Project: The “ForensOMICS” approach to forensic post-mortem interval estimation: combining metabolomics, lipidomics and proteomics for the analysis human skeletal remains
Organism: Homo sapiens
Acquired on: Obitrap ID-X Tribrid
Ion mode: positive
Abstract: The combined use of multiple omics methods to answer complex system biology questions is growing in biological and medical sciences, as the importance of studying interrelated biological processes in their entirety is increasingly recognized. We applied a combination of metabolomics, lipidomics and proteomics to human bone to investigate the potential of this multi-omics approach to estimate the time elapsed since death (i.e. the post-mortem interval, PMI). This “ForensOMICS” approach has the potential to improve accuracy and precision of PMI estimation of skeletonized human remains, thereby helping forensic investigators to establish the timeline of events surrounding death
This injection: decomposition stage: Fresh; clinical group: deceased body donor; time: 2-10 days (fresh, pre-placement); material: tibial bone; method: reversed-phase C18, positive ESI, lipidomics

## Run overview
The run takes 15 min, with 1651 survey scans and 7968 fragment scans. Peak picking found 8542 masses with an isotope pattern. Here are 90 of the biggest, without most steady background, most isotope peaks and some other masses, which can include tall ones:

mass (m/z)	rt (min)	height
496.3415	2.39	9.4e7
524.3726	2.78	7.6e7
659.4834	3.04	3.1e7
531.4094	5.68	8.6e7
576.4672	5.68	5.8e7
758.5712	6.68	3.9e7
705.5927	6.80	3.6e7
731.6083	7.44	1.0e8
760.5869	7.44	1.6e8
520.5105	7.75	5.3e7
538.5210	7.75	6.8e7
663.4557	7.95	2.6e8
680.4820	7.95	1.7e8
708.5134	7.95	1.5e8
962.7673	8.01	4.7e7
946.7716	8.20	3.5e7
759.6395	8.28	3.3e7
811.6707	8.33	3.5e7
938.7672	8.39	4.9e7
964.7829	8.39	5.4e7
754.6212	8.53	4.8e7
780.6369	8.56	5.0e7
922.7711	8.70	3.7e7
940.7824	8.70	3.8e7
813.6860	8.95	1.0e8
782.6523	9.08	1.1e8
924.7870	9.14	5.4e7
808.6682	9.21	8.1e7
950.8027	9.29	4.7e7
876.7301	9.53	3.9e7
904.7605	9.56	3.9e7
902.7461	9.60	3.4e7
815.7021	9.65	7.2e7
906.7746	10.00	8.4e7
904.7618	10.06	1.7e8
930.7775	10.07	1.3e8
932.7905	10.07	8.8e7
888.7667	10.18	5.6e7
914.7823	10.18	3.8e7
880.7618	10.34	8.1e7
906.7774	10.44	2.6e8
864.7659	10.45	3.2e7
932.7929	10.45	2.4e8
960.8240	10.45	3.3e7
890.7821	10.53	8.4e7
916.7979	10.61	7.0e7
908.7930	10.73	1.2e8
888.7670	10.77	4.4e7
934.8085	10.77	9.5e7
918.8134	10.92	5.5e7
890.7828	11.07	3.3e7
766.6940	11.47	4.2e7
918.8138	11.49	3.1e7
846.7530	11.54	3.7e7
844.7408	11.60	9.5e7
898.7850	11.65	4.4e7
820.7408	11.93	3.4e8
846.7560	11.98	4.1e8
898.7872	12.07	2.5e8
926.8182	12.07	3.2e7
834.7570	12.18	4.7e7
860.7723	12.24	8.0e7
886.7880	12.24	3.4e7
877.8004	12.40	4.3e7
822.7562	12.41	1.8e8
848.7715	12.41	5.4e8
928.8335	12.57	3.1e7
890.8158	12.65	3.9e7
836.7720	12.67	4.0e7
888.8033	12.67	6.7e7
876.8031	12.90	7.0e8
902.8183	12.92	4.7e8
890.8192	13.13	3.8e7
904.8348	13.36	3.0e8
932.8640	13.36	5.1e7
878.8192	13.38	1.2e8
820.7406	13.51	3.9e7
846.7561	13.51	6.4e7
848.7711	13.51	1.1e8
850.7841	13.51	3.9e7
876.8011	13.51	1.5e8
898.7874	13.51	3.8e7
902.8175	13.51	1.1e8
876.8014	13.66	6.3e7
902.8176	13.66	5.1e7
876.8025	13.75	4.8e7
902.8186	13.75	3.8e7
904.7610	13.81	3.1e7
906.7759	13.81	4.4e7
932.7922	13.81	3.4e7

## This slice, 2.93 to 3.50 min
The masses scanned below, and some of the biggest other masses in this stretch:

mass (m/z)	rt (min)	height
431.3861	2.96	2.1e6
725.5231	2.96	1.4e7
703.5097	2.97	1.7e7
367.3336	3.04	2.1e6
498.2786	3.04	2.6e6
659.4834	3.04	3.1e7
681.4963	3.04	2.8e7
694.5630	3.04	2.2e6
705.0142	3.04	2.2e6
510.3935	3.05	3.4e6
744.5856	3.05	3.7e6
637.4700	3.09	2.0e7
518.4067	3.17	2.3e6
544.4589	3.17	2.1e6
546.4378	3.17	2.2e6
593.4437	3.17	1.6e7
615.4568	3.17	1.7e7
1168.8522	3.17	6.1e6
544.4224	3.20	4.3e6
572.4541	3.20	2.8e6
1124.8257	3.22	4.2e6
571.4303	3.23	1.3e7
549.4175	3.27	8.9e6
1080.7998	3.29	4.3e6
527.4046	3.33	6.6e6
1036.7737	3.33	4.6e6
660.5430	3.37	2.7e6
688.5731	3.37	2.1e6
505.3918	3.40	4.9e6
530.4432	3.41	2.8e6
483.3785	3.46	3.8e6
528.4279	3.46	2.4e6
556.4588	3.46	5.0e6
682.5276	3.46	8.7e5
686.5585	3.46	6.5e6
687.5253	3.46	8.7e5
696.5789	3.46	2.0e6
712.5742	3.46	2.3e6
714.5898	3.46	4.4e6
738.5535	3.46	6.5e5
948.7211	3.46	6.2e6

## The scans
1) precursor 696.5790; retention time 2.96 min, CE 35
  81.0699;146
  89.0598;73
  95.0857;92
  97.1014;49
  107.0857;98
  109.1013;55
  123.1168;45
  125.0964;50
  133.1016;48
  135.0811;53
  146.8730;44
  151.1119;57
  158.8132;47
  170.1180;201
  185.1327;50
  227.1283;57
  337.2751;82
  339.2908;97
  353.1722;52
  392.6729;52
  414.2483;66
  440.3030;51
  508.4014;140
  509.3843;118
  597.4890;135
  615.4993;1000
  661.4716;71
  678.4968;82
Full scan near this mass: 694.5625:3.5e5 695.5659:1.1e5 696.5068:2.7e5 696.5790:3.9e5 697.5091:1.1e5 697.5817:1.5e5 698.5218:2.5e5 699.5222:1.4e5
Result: Ion formula probably C41H78NO7+. Estimated probability 0.54.
Peak assignments:
81.0699 = C6H9+
95.0857 = C7H11+
97.1014 = C7H13+
107.0857 = C8H11+
109.1013 = C8H13+
123.1168 = C9H15+
125.0964 = C8H13O+
133.1016 = C10H13+
135.0811 = C9H11O+
151.1119 = C10H15O+
170.1180 = C9H16NO2+
185.1327 = C14H17+
227.1283 = C12H19O4+
337.2751 = C21H37O3+
339.2908 = C21H39O3+
414.2483 = C21H36NO7+
508.4014 = C30H54NO5+
509.3843 = C30H53O6+
597.4890 = C39H65O4+
615.4993 = C39H67O5+

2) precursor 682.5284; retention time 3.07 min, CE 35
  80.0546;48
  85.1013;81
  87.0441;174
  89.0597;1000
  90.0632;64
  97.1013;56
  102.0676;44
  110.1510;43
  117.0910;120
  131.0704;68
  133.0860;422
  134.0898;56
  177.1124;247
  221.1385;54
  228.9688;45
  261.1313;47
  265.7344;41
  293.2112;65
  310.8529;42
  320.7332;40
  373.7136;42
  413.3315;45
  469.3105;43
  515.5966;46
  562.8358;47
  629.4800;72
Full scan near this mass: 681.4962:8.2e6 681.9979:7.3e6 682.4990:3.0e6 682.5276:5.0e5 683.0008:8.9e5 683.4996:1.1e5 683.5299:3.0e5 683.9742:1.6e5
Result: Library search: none. Tentative formulas, best first: C39H72NO8+, score 0.34. By mass alone: 133.0860 C6H13O3+, 131.0704 C6H11O3+, 117.0910 C6H13O2+, 97.1013 C7H13+, 89.0597 C4H9O2+, 87.0441 C4H7O2+, 85.1013 C6H13+. The spectrum may be mixed.

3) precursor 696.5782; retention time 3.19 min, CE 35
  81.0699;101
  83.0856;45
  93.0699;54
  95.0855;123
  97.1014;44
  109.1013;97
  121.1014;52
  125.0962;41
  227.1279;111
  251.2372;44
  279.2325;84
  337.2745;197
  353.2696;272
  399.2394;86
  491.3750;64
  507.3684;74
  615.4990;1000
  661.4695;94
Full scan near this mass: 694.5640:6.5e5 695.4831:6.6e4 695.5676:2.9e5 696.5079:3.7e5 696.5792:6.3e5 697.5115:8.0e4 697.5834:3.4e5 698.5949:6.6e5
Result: Likely formula C41H74O7 ([M+NH4]+, ion C41H78NO7+). Estimated probability 0.75.
Peak assignments:
81.0699 = C6H9+
83.0856 = C6H11+
93.0699 = C7H9+
95.0855 = C7H11+
97.1014 = C7H13+
109.1013 = C8H13+
125.0962 = C8H13O+
227.1279 = C12H19O4+
251.2372 = C17H31O+
279.2325 = C18H31O2+
337.2745 = C21H37O3+
353.2696 = C21H37O4+
399.2394 = C21H35O7+
615.4990 = C39H67O5+

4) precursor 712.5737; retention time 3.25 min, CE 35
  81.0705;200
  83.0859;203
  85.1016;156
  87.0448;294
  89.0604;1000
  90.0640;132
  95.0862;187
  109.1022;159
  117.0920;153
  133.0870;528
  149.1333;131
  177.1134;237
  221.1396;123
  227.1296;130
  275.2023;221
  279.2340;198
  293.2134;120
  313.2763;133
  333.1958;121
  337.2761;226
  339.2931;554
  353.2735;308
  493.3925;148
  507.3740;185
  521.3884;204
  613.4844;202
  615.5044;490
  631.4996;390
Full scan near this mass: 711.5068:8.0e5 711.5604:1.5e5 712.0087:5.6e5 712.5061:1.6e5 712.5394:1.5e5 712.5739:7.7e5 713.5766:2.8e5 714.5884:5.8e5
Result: Ion formula probably C41H78NO8+. This scan alone may not settle the call. Estimated probability 0.74. The spectrum may be mixed.
Peak assignments:
81.0705 = C6H9+
83.0859 = C6H11+
85.1016 = C6H13+
87.0448 = C4H7O2+
95.0862 = C7H11+
109.1022 = C8H13+
117.0920 = C6H13O2+
149.1333 = C11H17+
293.2134 = C21H27N+•
313.2763 = C22H35N+•
337.2761 = C24H35N+•
339.2931 = C24H37N+•
613.4844 = C39H65O5+

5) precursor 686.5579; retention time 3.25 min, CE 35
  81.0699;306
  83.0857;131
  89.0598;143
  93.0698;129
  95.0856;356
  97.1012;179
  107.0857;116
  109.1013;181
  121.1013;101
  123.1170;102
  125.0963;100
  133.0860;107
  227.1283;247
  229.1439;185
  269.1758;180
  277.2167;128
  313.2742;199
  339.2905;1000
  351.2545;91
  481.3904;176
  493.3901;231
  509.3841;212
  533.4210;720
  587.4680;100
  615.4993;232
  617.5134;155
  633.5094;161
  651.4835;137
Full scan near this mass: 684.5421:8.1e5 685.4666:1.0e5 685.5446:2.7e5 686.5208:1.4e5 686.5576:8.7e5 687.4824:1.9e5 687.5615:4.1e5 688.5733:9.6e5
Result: Ion formula probably C39H76NO8+.
Peak assignments:
81.0699 = C6H9+
83.0857 = C6H11+
93.0698 = C7H9+
95.0856 = C7H11+
97.1012 = C7H13+
107.0857 = C8H11+
109.1013 = C8H13+
123.1170 = C9H15+
125.0963 = C8H13O+
227.1283 = C12H19O4+
229.1439 = C12H21O4+
269.1758 = C15H25O4+
277.2167 = C18H29O2+
313.2742 = C19H37O3+
339.2905 = C21H39O3+
351.2545 = C21H35O4+
481.3904 = C29H53O5+
587.4680 = C37H63O5+
615.4993 = C39H67O5+
633.5094 = C39H69O6+

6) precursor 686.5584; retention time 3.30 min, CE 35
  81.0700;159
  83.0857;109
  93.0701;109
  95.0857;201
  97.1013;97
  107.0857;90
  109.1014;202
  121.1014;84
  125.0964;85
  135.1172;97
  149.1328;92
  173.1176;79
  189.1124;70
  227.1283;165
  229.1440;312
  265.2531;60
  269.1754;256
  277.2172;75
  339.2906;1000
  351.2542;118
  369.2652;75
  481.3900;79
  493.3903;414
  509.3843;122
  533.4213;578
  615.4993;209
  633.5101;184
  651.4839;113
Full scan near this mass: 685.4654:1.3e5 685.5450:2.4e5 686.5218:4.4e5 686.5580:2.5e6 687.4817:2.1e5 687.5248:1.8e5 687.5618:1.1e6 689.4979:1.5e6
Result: Ion formula probably C39H76NO8+.
Peak assignments:
81.0700 = C6H9+
83.0857 = C6H11+
93.0701 = C7H9+
95.0857 = C7H11+
97.1013 = C7H13+
107.0857 = C8H11+
109.1014 = C8H13+
125.0964 = C8H13O+
149.1328 = C11H17+
173.1176 = C9H17O3+
189.1124 = C9H17O4+
227.1283 = C12H19O4+
229.1440 = C12H21O4+
265.2531 = C18H33O+
269.1754 = C15H25O4+
277.2172 = C18H29O2+
339.2906 = C21H39O3+
351.2542 = C21H35O4+
369.2652 = C21H37O5+
481.3900 = C29H53O5+
615.4993 = C39H67O5+
633.5101 = C39H69O6+

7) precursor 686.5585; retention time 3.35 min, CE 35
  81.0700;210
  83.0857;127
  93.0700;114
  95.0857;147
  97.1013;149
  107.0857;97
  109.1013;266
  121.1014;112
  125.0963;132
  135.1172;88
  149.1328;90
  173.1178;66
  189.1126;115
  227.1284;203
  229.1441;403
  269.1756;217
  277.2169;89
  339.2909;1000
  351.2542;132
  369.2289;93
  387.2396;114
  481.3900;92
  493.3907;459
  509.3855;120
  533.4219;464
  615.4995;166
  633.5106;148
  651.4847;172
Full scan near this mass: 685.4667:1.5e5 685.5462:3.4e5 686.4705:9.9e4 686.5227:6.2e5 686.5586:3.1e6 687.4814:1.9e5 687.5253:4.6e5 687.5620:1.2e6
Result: Ion formula probably C39H76NO8+.
Peak assignments:
81.0700 = C6H9+
83.0857 = C6H11+
93.0700 = C7H9+
95.0857 = C7H11+
97.1013 = C7H13+
107.0857 = C8H11+
109.1013 = C8H13+
125.0963 = C8H13O+
149.1328 = C11H17+
173.1178 = C9H17O3+
189.1126 = C9H17O4+
227.1284 = C12H19O4+
229.1441 = C12H21O4+
269.1756 = C15H25O4+
277.2169 = C18H29O2+
339.2909 = C21H39O3+
351.2542 = C21H35O4+
369.2289 = C20H33O6+
387.2396 = C20H35O7+
481.3900 = C29H53O5+
615.4995 = C39H67O5+
633.5106 = C39H69O6+

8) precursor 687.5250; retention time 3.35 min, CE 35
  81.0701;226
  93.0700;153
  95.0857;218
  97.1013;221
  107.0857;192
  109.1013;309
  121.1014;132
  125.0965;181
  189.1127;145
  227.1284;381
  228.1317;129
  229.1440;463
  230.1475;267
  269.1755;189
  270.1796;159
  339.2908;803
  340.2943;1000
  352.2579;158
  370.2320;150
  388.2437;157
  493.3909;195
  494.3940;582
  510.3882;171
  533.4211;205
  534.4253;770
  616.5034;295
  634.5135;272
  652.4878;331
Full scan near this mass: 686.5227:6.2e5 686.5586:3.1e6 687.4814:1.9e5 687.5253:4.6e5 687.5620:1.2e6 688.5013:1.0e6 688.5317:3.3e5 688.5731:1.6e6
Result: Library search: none. Formula: undetermined. Mass differences fit H2O + NH3 to 652.4878. By mass alone: 125.0965 C8H13O+, 109.1013 C8H13+, 107.0857 C8H11+, 97.1013 C7H13+, 95.0857 C7H11+, 93.0700 C7H9+, 81.0701 C6H9+. The spectrum may be mixed.

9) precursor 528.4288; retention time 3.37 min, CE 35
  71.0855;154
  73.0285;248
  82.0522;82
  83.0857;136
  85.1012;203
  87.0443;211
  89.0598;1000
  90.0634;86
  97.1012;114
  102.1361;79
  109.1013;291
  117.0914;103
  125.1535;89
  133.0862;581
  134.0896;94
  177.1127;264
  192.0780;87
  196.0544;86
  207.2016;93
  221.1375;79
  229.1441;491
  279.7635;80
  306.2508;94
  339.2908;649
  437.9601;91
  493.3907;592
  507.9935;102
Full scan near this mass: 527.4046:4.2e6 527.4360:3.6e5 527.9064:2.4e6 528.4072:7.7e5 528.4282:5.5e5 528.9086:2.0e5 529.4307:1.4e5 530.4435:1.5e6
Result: Ion formula probably C30H58NO6+. The spectrum may be mixed.
Peak assignments:
71.0855 = C5H11+
73.0285 = C3H5O2+
83.0857 = C6H11+
85.1012 = C6H13+
87.0443 = C4H7O2+
97.1012 = C7H13+
109.1013 = C8H13+
117.0914 = C6H13O2+
229.1441 = C12H21O4+
339.2908 = C21H39O3+
493.3907 = C30H53O5+

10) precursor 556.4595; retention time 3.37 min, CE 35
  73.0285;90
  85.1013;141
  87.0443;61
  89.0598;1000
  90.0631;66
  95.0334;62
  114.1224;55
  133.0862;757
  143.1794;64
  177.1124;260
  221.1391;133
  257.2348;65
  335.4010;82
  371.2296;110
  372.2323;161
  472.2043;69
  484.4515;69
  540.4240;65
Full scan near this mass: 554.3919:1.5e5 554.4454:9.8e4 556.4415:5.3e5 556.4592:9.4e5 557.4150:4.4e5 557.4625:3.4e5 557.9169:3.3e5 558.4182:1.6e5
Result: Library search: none. Formula: undetermined. By mass alone: 143.1794 C10H23+, 133.0862 C6H13O3+, 89.0598 C4H9O2+, 87.0443 C4H7O2+, 85.1013 C6H13+, 73.0285 C3H5O2+.

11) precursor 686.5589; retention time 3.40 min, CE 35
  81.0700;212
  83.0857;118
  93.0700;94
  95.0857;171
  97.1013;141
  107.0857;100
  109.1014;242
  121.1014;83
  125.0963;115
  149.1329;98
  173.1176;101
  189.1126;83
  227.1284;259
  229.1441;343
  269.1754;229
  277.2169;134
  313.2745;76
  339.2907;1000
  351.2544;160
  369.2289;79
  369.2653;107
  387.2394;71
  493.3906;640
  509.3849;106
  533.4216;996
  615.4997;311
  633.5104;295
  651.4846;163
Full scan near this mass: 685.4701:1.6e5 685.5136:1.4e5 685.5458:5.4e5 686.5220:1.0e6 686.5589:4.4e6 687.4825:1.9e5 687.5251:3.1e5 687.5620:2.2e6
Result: Ion formula probably C39H76NO8+.
Peak assignments:
81.0700 = C6H9+
83.0857 = C6H11+
93.0700 = C7H9+
95.0857 = C7H11+
97.1013 = C7H13+
107.0857 = C8H11+
109.1014 = C8H13+
125.0963 = C8H13O+
149.1329 = C11H17+
173.1176 = C9H17O3+
189.1126 = C9H17O4+
227.1284 = C12H19O4+
229.1441 = C12H21O4+
269.1754 = C15H25O4+
277.2169 = C18H29O2+
313.2745 = C19H37O3+
339.2907 = C21H39O3+
351.2544 = C21H35O4+
369.2289 = C20H33O6+
369.2653 = C21H37O5+
387.2394 = C20H35O7+
615.4997 = C39H67O5+
633.5104 = C39H69O6+

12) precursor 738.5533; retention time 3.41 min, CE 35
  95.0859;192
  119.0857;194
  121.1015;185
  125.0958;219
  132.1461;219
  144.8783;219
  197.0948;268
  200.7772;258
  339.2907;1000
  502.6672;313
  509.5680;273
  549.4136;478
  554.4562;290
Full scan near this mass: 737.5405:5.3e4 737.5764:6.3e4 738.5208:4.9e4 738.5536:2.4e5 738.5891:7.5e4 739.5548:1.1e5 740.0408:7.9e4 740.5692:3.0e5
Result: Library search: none. Formula: undetermined. By mass alone: 119.0857 C9H11+, 95.0859 C7H11+.

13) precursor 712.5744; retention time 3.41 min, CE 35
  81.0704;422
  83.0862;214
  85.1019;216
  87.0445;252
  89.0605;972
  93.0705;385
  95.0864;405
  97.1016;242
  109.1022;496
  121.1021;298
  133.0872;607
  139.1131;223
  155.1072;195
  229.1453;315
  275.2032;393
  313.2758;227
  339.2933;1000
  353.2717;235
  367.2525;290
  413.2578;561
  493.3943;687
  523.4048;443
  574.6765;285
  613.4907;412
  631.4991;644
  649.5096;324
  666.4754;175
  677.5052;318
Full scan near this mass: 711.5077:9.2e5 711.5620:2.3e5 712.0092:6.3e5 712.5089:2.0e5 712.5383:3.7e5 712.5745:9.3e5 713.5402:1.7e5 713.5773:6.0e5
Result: Ion formula probably C41H78NO8+. This scan alone may not settle the call. Estimated probability 0.74. The spectrum may be mixed.
Peak assignments:
81.0704 = C6H9+
83.0862 = C6H11+
85.1019 = C6H13+
87.0445 = C4H7O2+
93.0705 = C7H9+
95.0864 = C7H11+
97.1016 = C7H13+
109.1022 = C8H13+
155.1072 = C9H15O2+
313.2758 = C22H35N+•
339.2933 = C24H37N+•
353.2717 = C24H35NO+•
367.2525 = C24H33NO2+•

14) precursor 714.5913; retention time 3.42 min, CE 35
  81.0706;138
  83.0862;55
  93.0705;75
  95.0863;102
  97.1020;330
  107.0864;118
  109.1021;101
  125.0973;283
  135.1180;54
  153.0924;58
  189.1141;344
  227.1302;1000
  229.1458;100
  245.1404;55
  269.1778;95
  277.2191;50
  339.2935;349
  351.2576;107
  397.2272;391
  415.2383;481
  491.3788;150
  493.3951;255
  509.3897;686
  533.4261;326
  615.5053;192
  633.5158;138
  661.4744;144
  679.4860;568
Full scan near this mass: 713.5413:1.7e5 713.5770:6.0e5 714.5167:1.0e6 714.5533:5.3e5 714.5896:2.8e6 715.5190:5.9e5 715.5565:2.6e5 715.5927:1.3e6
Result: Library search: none. Formula: undetermined. By mass alone: 93.0705 C7H9+, 83.0862 C6H11+, 81.0706 C6H9+.

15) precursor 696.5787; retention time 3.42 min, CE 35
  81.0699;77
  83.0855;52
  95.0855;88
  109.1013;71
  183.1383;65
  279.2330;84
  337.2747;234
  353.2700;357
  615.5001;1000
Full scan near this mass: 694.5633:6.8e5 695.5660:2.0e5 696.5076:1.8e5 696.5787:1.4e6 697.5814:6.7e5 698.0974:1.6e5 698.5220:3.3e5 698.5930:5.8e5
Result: Ion formula probably C41H78NO7+. Estimated probability 0.77.
Peak assignments:
81.0699 = C6H9+
83.0855 = C6H11+
95.0855 = C7H11+
109.1013 = C8H13+
183.1383 = C11H19O2+
279.2330 = C18H31O2+
337.2747 = C21H37O3+
353.2700 = C21H37O4+
615.5001 = C39H67O5+

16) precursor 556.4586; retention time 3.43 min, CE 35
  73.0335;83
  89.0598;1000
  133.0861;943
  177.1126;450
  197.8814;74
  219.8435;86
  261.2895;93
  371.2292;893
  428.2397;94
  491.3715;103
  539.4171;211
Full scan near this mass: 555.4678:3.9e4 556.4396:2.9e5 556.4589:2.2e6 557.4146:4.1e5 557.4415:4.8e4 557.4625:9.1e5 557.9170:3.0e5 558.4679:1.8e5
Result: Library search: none. Formula: undetermined. By mass alone: 133.0861 C6H13O3+, 89.0598 C4H9O2+.

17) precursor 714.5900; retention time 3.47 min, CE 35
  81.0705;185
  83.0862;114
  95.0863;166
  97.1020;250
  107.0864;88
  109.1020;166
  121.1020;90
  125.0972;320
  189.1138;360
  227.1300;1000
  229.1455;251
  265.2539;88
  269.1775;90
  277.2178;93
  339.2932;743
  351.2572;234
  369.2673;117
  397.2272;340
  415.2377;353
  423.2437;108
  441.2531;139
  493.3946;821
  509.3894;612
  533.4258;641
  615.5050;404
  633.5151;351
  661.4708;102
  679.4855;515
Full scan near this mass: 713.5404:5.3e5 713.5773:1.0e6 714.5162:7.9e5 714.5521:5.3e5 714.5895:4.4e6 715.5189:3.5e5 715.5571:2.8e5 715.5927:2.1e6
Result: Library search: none. Formula: undetermined. By mass alone: 95.0863 C7H11+, 83.0862 C6H11+, 81.0705 C6H9+.

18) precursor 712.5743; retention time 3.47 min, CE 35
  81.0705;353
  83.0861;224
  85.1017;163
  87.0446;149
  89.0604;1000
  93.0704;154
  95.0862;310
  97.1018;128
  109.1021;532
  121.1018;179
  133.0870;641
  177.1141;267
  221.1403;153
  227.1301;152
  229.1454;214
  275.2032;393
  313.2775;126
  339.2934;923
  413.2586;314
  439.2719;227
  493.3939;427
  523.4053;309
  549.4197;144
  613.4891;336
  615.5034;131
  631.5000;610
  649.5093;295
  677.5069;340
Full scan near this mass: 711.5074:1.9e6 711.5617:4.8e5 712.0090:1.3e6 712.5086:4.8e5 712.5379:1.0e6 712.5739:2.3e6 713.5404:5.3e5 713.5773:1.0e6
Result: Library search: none. Formula: undetermined. By mass alone: 97.1018 C7H13+, 95.0862 C7H11+, 93.0704 C7H9+, 89.0604 C4H9O2+, 87.0446 C4H7O2+, 85.1017 C6H13+, 83.0861 C6H11+, 81.0705 C6H9+. The spectrum may be mixed.

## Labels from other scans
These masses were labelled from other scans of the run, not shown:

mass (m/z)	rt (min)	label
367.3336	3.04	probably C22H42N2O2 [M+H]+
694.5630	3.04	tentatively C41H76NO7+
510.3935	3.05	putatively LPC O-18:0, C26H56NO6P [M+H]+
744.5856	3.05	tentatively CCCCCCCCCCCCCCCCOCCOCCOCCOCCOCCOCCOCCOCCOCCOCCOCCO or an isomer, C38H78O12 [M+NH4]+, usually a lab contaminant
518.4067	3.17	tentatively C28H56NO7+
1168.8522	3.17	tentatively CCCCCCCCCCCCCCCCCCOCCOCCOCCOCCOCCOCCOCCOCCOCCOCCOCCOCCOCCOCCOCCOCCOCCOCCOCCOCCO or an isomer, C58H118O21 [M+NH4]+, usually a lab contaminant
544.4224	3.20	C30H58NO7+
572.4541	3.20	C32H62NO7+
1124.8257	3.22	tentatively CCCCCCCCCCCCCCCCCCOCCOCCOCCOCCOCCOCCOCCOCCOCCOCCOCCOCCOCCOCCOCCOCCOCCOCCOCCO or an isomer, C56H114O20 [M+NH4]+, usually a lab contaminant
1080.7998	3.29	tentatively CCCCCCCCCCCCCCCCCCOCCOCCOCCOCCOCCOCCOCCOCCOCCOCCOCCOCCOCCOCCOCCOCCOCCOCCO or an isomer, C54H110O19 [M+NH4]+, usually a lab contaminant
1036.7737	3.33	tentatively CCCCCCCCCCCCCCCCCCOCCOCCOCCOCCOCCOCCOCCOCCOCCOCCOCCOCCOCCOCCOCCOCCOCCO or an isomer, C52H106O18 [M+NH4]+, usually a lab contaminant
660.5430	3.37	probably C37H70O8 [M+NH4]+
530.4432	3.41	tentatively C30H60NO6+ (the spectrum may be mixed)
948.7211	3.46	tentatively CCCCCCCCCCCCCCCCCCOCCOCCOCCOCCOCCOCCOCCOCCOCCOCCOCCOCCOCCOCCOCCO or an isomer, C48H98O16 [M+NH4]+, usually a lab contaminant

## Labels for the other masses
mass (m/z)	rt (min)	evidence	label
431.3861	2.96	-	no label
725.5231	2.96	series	probably a PEG-type polymer or detergent, one of a series 44.026 Da apart in neutral mass
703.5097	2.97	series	probably a PEG-type polymer or detergent, one of a series 44.026 Da apart in neutral mass
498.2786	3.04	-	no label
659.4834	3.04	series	probably a PEG-type polymer or detergent, one of a series 44.026 Da apart in neutral mass
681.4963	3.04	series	probably a PEG-type polymer or detergent, one of a series 44.026 Da apart in neutral mass
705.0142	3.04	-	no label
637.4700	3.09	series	probably a PEG-type polymer or detergent, one of a series 44.026 Da apart in neutral mass
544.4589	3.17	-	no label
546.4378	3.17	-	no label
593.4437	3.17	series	probably a PEG-type polymer or detergent, one of a series 44.026 Da apart in neutral mass
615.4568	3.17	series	probably a PEG-type polymer or detergent, one of a series 44.026 Da apart in neutral mass
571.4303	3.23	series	probably a PEG-type polymer or detergent, one of a series 44.026 Da apart in neutral mass
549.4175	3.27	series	probably a PEG-type polymer or detergent, one of a series 44.026 Da apart in neutral mass
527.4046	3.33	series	probably a PEG-type polymer or detergent, one of a series 44.026 Da apart in neutral mass
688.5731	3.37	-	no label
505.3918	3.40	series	probably a PEG-type polymer or detergent, one of a series 44.026 Da apart in neutral mass
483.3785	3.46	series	probably a PEG-type polymer or detergent, one of a series 44.026 Da apart in neutral mass
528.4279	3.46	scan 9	tentatively C30H58NO6+ (the spectrum may be mixed)
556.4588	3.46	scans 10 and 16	no label
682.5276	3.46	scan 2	no label
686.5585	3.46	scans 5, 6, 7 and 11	tentatively C39H76NO8+
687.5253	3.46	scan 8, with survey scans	probably an isotope peak of 686.5222
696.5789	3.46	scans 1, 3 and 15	probably C41H74O7 [M+NH4]+
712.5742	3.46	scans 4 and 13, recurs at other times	tentatively C41H78NO8+ (the spectrum may be mixed) (perhaps background, or a peak's tail)
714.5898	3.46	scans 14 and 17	no label
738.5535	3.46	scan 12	no label